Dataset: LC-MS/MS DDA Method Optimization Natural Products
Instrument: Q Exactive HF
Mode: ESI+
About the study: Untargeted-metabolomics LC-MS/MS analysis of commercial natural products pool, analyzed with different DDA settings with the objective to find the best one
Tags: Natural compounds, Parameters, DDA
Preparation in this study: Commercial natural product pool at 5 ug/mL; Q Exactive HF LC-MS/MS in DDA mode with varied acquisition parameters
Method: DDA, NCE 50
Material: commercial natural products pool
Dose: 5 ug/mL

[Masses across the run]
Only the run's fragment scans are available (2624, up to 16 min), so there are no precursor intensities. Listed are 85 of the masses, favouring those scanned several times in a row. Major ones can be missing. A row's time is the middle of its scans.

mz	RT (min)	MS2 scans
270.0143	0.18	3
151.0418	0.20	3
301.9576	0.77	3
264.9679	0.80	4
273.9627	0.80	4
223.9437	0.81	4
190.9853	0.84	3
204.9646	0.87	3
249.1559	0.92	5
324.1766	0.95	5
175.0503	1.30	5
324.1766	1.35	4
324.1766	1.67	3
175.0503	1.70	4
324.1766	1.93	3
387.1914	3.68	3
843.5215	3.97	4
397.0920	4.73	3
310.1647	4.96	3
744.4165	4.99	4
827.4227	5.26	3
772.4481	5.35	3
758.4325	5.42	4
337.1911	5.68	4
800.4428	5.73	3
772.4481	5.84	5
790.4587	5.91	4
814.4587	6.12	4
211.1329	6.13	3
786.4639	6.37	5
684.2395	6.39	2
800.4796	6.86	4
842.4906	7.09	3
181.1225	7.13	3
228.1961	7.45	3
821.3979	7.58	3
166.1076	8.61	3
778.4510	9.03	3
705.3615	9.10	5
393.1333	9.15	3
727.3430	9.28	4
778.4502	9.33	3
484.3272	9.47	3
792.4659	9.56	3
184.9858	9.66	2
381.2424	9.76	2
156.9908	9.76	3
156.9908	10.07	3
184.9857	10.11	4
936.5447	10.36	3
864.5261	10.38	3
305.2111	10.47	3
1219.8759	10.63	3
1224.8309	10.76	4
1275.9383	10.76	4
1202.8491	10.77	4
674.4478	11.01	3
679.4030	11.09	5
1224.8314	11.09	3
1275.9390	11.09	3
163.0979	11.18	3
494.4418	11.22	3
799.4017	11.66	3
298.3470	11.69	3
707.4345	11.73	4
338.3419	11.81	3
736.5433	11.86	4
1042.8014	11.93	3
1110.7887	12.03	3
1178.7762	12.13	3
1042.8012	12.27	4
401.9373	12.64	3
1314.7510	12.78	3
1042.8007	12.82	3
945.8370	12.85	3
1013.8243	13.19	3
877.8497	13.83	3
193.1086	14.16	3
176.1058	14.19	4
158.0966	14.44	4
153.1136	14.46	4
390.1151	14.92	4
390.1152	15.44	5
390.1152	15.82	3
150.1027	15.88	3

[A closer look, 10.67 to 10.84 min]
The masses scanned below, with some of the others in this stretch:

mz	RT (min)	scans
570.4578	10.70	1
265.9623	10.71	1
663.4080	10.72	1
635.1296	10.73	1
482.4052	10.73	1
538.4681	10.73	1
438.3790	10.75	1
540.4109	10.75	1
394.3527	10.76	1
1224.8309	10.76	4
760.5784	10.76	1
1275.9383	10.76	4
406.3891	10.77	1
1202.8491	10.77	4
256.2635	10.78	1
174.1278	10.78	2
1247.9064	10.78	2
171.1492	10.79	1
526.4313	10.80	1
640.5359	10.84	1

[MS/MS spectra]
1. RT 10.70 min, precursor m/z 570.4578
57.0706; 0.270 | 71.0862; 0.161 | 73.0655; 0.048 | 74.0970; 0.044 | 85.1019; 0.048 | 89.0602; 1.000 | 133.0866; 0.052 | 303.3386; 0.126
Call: Peaks explained: 89.0602 C4H9O2+, 57.0706 C4H9+. Tentatively CCCCCCCCCCCCCOCCOCCOCCOCCOCCOCCOCCOCCO or a related isomer (C29H60O9, [M+NH4]+). Likely class: Organooxygen compounds.

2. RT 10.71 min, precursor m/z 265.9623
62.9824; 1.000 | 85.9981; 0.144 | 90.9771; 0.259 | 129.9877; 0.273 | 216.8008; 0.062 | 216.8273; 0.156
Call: Reads as inorganic or metal-containing ion.

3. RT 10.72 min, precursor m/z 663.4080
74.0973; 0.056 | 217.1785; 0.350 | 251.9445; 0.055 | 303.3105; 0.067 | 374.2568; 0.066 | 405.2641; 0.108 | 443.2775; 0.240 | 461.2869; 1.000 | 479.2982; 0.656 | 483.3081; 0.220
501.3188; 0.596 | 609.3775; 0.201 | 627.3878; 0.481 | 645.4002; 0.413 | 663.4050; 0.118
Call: Precursor loses 2 H2O to 627.3878, 3 H2O to 609.3775. Assigned product ions: 645.4002 C35H58NaO9+, 501.3188 C28H46NaO6+, 483.3081 C28H44NaO5+, 479.2982 C25H44NaO7+, 443.2775 C25H40NaO5+, 405.2641 C24H37O5+. C35H60NaO10+; most likely C35H60O10 as [M+Na]+. No structure assigned.
Candidates for C35H60O10 [M+Na]+, with the chance of each:
CCC1(C2OC(C3OC(O)(CO)C(C)CC3C)CC2C)CCC(C2(C)CCC3(CC(O)C(C)C(C(C)CC=C(C)OO)O3)O2)O1: 0.19
CCC1(C2OC(C3OC(O)(CO)C(C)CC3C)CC2C)CCC(C2(C)CCC3(CC(O)C(C)C(C(C)CC(C)C(=O)O)O3)O2)O1 (in silico): 0.04
none of these: 0.77

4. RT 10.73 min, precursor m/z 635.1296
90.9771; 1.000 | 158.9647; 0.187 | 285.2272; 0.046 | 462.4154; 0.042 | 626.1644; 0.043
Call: Reads as inorganic or metal-containing ion.

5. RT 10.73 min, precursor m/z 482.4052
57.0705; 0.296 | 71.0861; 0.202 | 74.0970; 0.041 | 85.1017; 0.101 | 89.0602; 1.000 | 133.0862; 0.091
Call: Assigned product ions: 85.1017 C6H13+, 71.0861 C5H11+, 57.0705 C4H9+. C25H56NO7+; most likely C25H52O7 as [M+NH4]+. No structure assigned. Likely class: Organooxygen compounds.

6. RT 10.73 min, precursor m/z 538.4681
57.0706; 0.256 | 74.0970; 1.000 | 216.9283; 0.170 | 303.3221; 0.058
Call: Ion formula probably C29H64NO7+. This scan alone may not settle the call.

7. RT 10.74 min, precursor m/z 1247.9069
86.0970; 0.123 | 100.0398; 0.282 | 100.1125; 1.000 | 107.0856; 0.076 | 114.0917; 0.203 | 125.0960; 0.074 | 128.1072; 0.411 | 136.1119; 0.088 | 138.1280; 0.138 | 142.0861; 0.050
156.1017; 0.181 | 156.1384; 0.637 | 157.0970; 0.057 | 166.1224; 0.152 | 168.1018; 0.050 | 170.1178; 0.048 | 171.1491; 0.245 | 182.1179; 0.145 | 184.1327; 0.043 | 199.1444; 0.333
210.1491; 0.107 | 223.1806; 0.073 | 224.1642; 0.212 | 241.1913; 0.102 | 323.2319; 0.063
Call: Assigned ions: 156.1384 C9H18NO+, 128.1072 C7H14NO+, 100.1125 C6H14N+. C64H119N12O12+; most likely C64H115N11O12 as [M+NH4]+. No structure assigned. Likely class: Peptidomimetics.
Candidates for C64H115N11O12 [M+NH4]+, with the chance of each:
CC=CCC(C)C(O)C1C(=O)NC(CC)C(=O)N(C)CC(=O)N(C)C(CC(C)C)C(=O)NC(C(C)C)C(=O)N(C)C(CC(C)C)C(=O)NC(C(C)C)C(=O)NC(C)C(=O)N(C)C(CC(C)C)C(=O)N(C)C(CC(C)C)C(=O)N(C)C(C(C)C)C(=O)N1C: 0.19
CC=CCC(C)C(O)C1C(=O)NC(CCC)C(=O)N(C)CC(=O)N(C)C(CC(C)C)C(=O)NC(CC(C)C)C(=O)N(C)C(CC(C)C)C(=O)NC(C)C(=O)NC(C)C(=O)N(C)C(CC(C)C)C(=O)N(C)C(CC(C)C)C(=O)N(C)C(C(C)C)C(=O)N1C: 0.03
none of these: 0.78

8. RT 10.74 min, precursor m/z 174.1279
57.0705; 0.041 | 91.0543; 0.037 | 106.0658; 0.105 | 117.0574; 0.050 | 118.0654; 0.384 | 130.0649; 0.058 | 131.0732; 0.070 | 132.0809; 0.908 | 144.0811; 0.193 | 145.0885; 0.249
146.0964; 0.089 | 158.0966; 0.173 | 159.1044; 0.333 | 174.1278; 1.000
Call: Assigned ions: 144.0811 C10H10N+, 132.0809 C9H10N+, 118.0654 C8H8N+. [M+H]+ of 2,2,4-Trimethyl-1,2-dihydroquinoline (C12H15N); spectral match. CC1=CC(C)(C)Nc2ccccc21. (Organoheterocyclic compounds > Quinolines and derivatives)

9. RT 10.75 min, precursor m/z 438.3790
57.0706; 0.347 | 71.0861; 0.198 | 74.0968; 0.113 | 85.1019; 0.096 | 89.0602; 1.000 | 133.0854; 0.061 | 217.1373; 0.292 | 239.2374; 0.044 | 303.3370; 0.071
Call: Assigned ions: 71.0861 C5H11+, 57.0706 C4H9+. C23H52NO6+; most likely C23H48O6 as [M+NH4]+. No structure assigned. Likely class: Organooxygen compounds.
Candidates for C23H48O6 [M+NH4]+, with the chance of each:
2-[2-[2-[2-(2-tridecoxyethoxy)ethoxy]ethoxy]ethoxy]ethanol, CCCCCCCCCCCCCOCCOCCOCCOCCOCCO: 0.28
none of these: 0.72

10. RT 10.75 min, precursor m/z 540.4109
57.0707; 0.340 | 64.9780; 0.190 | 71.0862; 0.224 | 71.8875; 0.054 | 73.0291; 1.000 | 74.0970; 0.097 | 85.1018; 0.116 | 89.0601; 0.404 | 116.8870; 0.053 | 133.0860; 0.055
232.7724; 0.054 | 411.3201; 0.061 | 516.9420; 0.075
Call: Assigned ions: 89.0601 C4H9O2+, 73.0291 C3H5O2+, 57.0707 C4H9+. C27H58NO9+; most likely C27H54O9 as [M+NH4]+. No structure assigned.
Candidates for C27H54O9 [M+NH4]+, with the chance of each:
CCCCCCCCCCCCOCCOCCOCCOCCOCCOCCOCCOC=O (in silico): 0.18
none of these: 0.82

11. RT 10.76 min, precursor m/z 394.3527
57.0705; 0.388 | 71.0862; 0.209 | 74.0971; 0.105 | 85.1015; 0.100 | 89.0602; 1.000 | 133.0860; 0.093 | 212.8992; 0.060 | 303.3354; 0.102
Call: Fragments: 85.1015 C6H13+, 71.0862 C5H11+, 57.0705 C4H9+. C21H48NO5+; most likely C21H44O5 as [M+NH4]+. No structure assigned. Likely class: Organooxygen compounds.
Candidates for C21H44O5 [M+NH4]+, with the chance of each:
2-[2-[2-(2-tridecoxyethoxy)ethoxy]ethoxy]ethanol, CCCCCCCCCCCCCOCCOCCOCCOCCO: 0.48
none of these: 0.52

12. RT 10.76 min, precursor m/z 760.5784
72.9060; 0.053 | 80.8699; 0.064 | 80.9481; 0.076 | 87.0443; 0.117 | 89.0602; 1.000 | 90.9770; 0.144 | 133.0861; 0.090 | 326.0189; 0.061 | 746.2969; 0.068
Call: C38H82NO13+; most likely C38H78O13 as [M+NH4]+. No structure assigned. Likely class: Organooxygen compounds. This scan alone may not settle the call.
Candidates for C38H78O13 [M+NH4]+, with the chance of each:
CCCCCCCCCCCCCCOCCOCCOCCOCCOCCOCCOCCOCCOCCOCCOCCOCCO: 0.26
none of these: 0.74

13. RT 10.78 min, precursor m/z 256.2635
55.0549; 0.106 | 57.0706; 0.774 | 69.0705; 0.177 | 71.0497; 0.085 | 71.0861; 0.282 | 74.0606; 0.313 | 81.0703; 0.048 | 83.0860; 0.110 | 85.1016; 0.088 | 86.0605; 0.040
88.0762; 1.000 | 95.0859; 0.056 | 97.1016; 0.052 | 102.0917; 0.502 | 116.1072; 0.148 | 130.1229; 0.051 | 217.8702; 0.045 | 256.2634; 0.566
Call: Fragment formulas: 88.0762 C4H10NO+, 57.0706 C4H9+. [M+H]+ of C16H33NO; probably Palmitamide, CCCCCCCCCCCCCCCC(N)=O or a near isomer. Likely class: Fatty Acyls.

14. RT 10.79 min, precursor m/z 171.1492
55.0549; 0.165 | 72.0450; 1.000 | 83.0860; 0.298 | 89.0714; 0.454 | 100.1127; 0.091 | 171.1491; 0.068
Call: Fragment formulas: 89.0714 C3H9N2O+, 83.0860 C6H11+, 72.0450 C3H6NO+, 55.0549 C4H7+. C9H19N2O+; most likely C9H18N2O as [M+H]+. No structure assigned.
Candidates for C9H18N2O [M+H]+, with the chance of each:
3-Cyclohexyl-1,1-dimethylurea, CN(C)C(=O)NC1CCCCC1: 0.15
none of these: 0.85

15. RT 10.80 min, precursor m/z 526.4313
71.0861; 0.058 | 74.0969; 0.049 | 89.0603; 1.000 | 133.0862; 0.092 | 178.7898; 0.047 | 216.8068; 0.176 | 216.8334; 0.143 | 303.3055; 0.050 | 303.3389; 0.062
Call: Ion formula probably C27H60NO8+. Likely class: Organooxygen compounds.
Candidates for C27H56O8 [M+NH4]+, with the chance of each:
CCCCCCCCOCCOCCOCCOCCOCCOCCOCCOCCCCC: 0.09
CCCCCCCCCCCCCOCCOCCOCCOCCOCCOCCOCCO: 0.04
none of these: 0.87

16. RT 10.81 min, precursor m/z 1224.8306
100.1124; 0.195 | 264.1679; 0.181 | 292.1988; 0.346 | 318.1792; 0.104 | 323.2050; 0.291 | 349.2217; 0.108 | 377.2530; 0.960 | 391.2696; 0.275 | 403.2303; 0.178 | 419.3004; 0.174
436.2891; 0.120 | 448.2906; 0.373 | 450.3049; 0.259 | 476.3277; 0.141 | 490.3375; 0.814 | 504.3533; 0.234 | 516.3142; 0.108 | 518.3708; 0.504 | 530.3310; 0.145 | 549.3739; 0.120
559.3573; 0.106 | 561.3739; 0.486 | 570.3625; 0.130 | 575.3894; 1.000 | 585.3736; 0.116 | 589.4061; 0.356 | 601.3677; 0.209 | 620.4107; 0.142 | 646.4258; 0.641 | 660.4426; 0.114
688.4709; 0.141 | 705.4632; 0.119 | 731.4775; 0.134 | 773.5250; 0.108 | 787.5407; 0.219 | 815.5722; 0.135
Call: Fragment formulas: 292.1988 C11H26N5O4+, 100.1124 C6H14N+. C62H111N11NaO12+; most likely C62H111N11O12 as [M+Na]+. No structure assigned.
Candidates for C62H111N11O12 [M+Na]+, with the chance of each:
CC=CCC(C)C(O)C1C(=O)NC(CC)C(=O)N(C)CC(=O)N(C)C(CC(C)C)C(=O)NC(C(C)C)C(=O)N(C)C(CC(C)C)C(=O)NC(C)C(=O)NC(C)C(=O)N(C)C(CC(C)C)C(=O)N(CC)C(C(C)C)C(=O)N(C)C(C(C)C)C(=O)N1C: 0.05
CC=CCC(C)C(C)C1C(=O)NC(CC)C(=O)N(C)CC(=O)N(C)C(CC(C)C)C(=O)NC(C(C)C)C(=O)N(C)C(CC(C)C)C(=O)NC(C)C(=O)NC(C)C(=O)N(C)C(CC(C)C)C(=O)N(C)C(CC(C)C)C(=O)N(C)C(C(C)O)C(=O)N1C: 0.05
CC=CCC(C)C(O)C1C(=O)NC(CC)C(=O)N(C)CC(=O)N(C)C(C(C)CC)C(=O)NC(C(C)C)C(=O)N(C)C(CC(C)C)C(=O)NC(C)C(=O)NC(C)C(=O)N(C)C(CC(C)C)C(=O)N(C)C(CC(C)C)C(=O)N(C)C(C(C)C)C(=O)N1C: 0.04
CC=CC(C)C(O)C1C(O)=NC(CC)C(=O)N(C)CC(=O)N(C)C(CC(C)C)C(O)=NC(C(C)C)C(=O)N(C)C(CC(C)C)C(O)=NC(C)C(O)=NC(C)C(=O)N(C)C(CC(C)C)C(=O)N(C)C(CC(C)C)C(=O)N(C)C(CC(C)C)C(=O)N1C: 0.03
none of these: 0.83

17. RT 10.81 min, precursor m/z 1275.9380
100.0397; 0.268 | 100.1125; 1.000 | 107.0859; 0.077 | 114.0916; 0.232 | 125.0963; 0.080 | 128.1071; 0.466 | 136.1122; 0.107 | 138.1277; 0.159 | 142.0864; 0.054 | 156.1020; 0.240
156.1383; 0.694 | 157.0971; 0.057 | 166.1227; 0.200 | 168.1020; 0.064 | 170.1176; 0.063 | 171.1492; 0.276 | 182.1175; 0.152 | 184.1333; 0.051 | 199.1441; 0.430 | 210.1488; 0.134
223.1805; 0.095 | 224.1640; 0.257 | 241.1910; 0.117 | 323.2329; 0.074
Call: Peaks explained: 199.1441 C10H19N2O2+, 156.1383 C9H18NO+, 128.1071 C7H14NO+, 100.1125 C6H14N+. Tentatively CC=CCC(C)C(O)C1C(=O)NC(CC)C(=O)N(C)C(CC(C)C)C(=O)N(C)C(CC(C)C)C(=O)NC(C(C)C)C(=O)N(C)C(CC(C)C)C(=O)NC(C)C(=O)NC(C)C(=O)N(C)C(CC(C)C)C(=O)N(C)C(CC(C)C)C(=O)N(C)C(C(C)C)C(=O)N1C or a related isomer (C66H119N11O12, [M+NH4]+).

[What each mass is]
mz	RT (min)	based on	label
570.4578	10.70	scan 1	tentatively CCCCCCCCCCCCCOCCOCCOCCOCCOCCOCCOCCOCCO or an isomer, C29H60O9 [M+NH4]+, usually a lab contaminant
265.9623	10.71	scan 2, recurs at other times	probably an inorganic or metal-containing ion (perhaps background, or a peak's tail)
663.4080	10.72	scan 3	probably C35H60O10 [M+Na]+
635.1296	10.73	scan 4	probably an inorganic or metal-containing ion
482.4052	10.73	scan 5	probably C25H52O7 [M+NH4]+, in a PEG-type series, so probably a contaminant
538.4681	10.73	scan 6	tentatively C29H64NO7+
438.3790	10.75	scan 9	probably C23H48O6 [M+NH4]+, in a PEG-type series, so probably a contaminant
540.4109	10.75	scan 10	probably C27H54O9 [M+NH4]+
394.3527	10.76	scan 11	probably C21H44O5 [M+NH4]+, in a PEG-type series, so probably a contaminant
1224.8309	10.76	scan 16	probably C62H111N11O12 [M+Na]+
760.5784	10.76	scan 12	probably C38H78O13 [M+NH4]+
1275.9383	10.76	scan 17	tentatively CC=CCC(C)C(O)C1C(=O)NC(CC)C(=O)N(C)C(CC(C)C)C(=O)N(C)C(CC(C)C)C(=O)NC(C(C)C)C(=O)N(C)C(CC(C)C)C(=O)NC(C)C(=O)NC(C)C(=O)N(C)C(CC(C)C)C(=O)N(C)C(CC(C)C)C(=O)N(C)C(C(C)C)C(=O)N1C or an isomer, C66H119N11O12 [M+NH4]+
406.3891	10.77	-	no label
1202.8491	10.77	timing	probably [M+H]+ of the molecule that gives 1224.8309 (C62H111N11O12)
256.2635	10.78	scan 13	likely Palmitamide or an isomer, C16H33NO [M+H]+, usually a lab contaminant
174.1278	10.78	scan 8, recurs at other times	putatively 2,2,4-Trimethyl-1,2-dihydroquinoline, C12H15N [M+H]+, usually a lab contaminant (perhaps background, or a peak's tail)
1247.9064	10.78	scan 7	probably C64H115N11O12 [M+NH4]+
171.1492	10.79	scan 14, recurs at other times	probably C9H18N2O [M+H]+ (perhaps background, or a peak's tail)
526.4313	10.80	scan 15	tentatively C27H60NO8+, in a PEG-type series, so probably a contaminant
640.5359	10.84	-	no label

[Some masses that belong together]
- At 10.76 min, 2 masses probably come from one molecule, C62H111N11O12: 1224.8309 [M+Na]+ and 1202.8491 [M+H]+.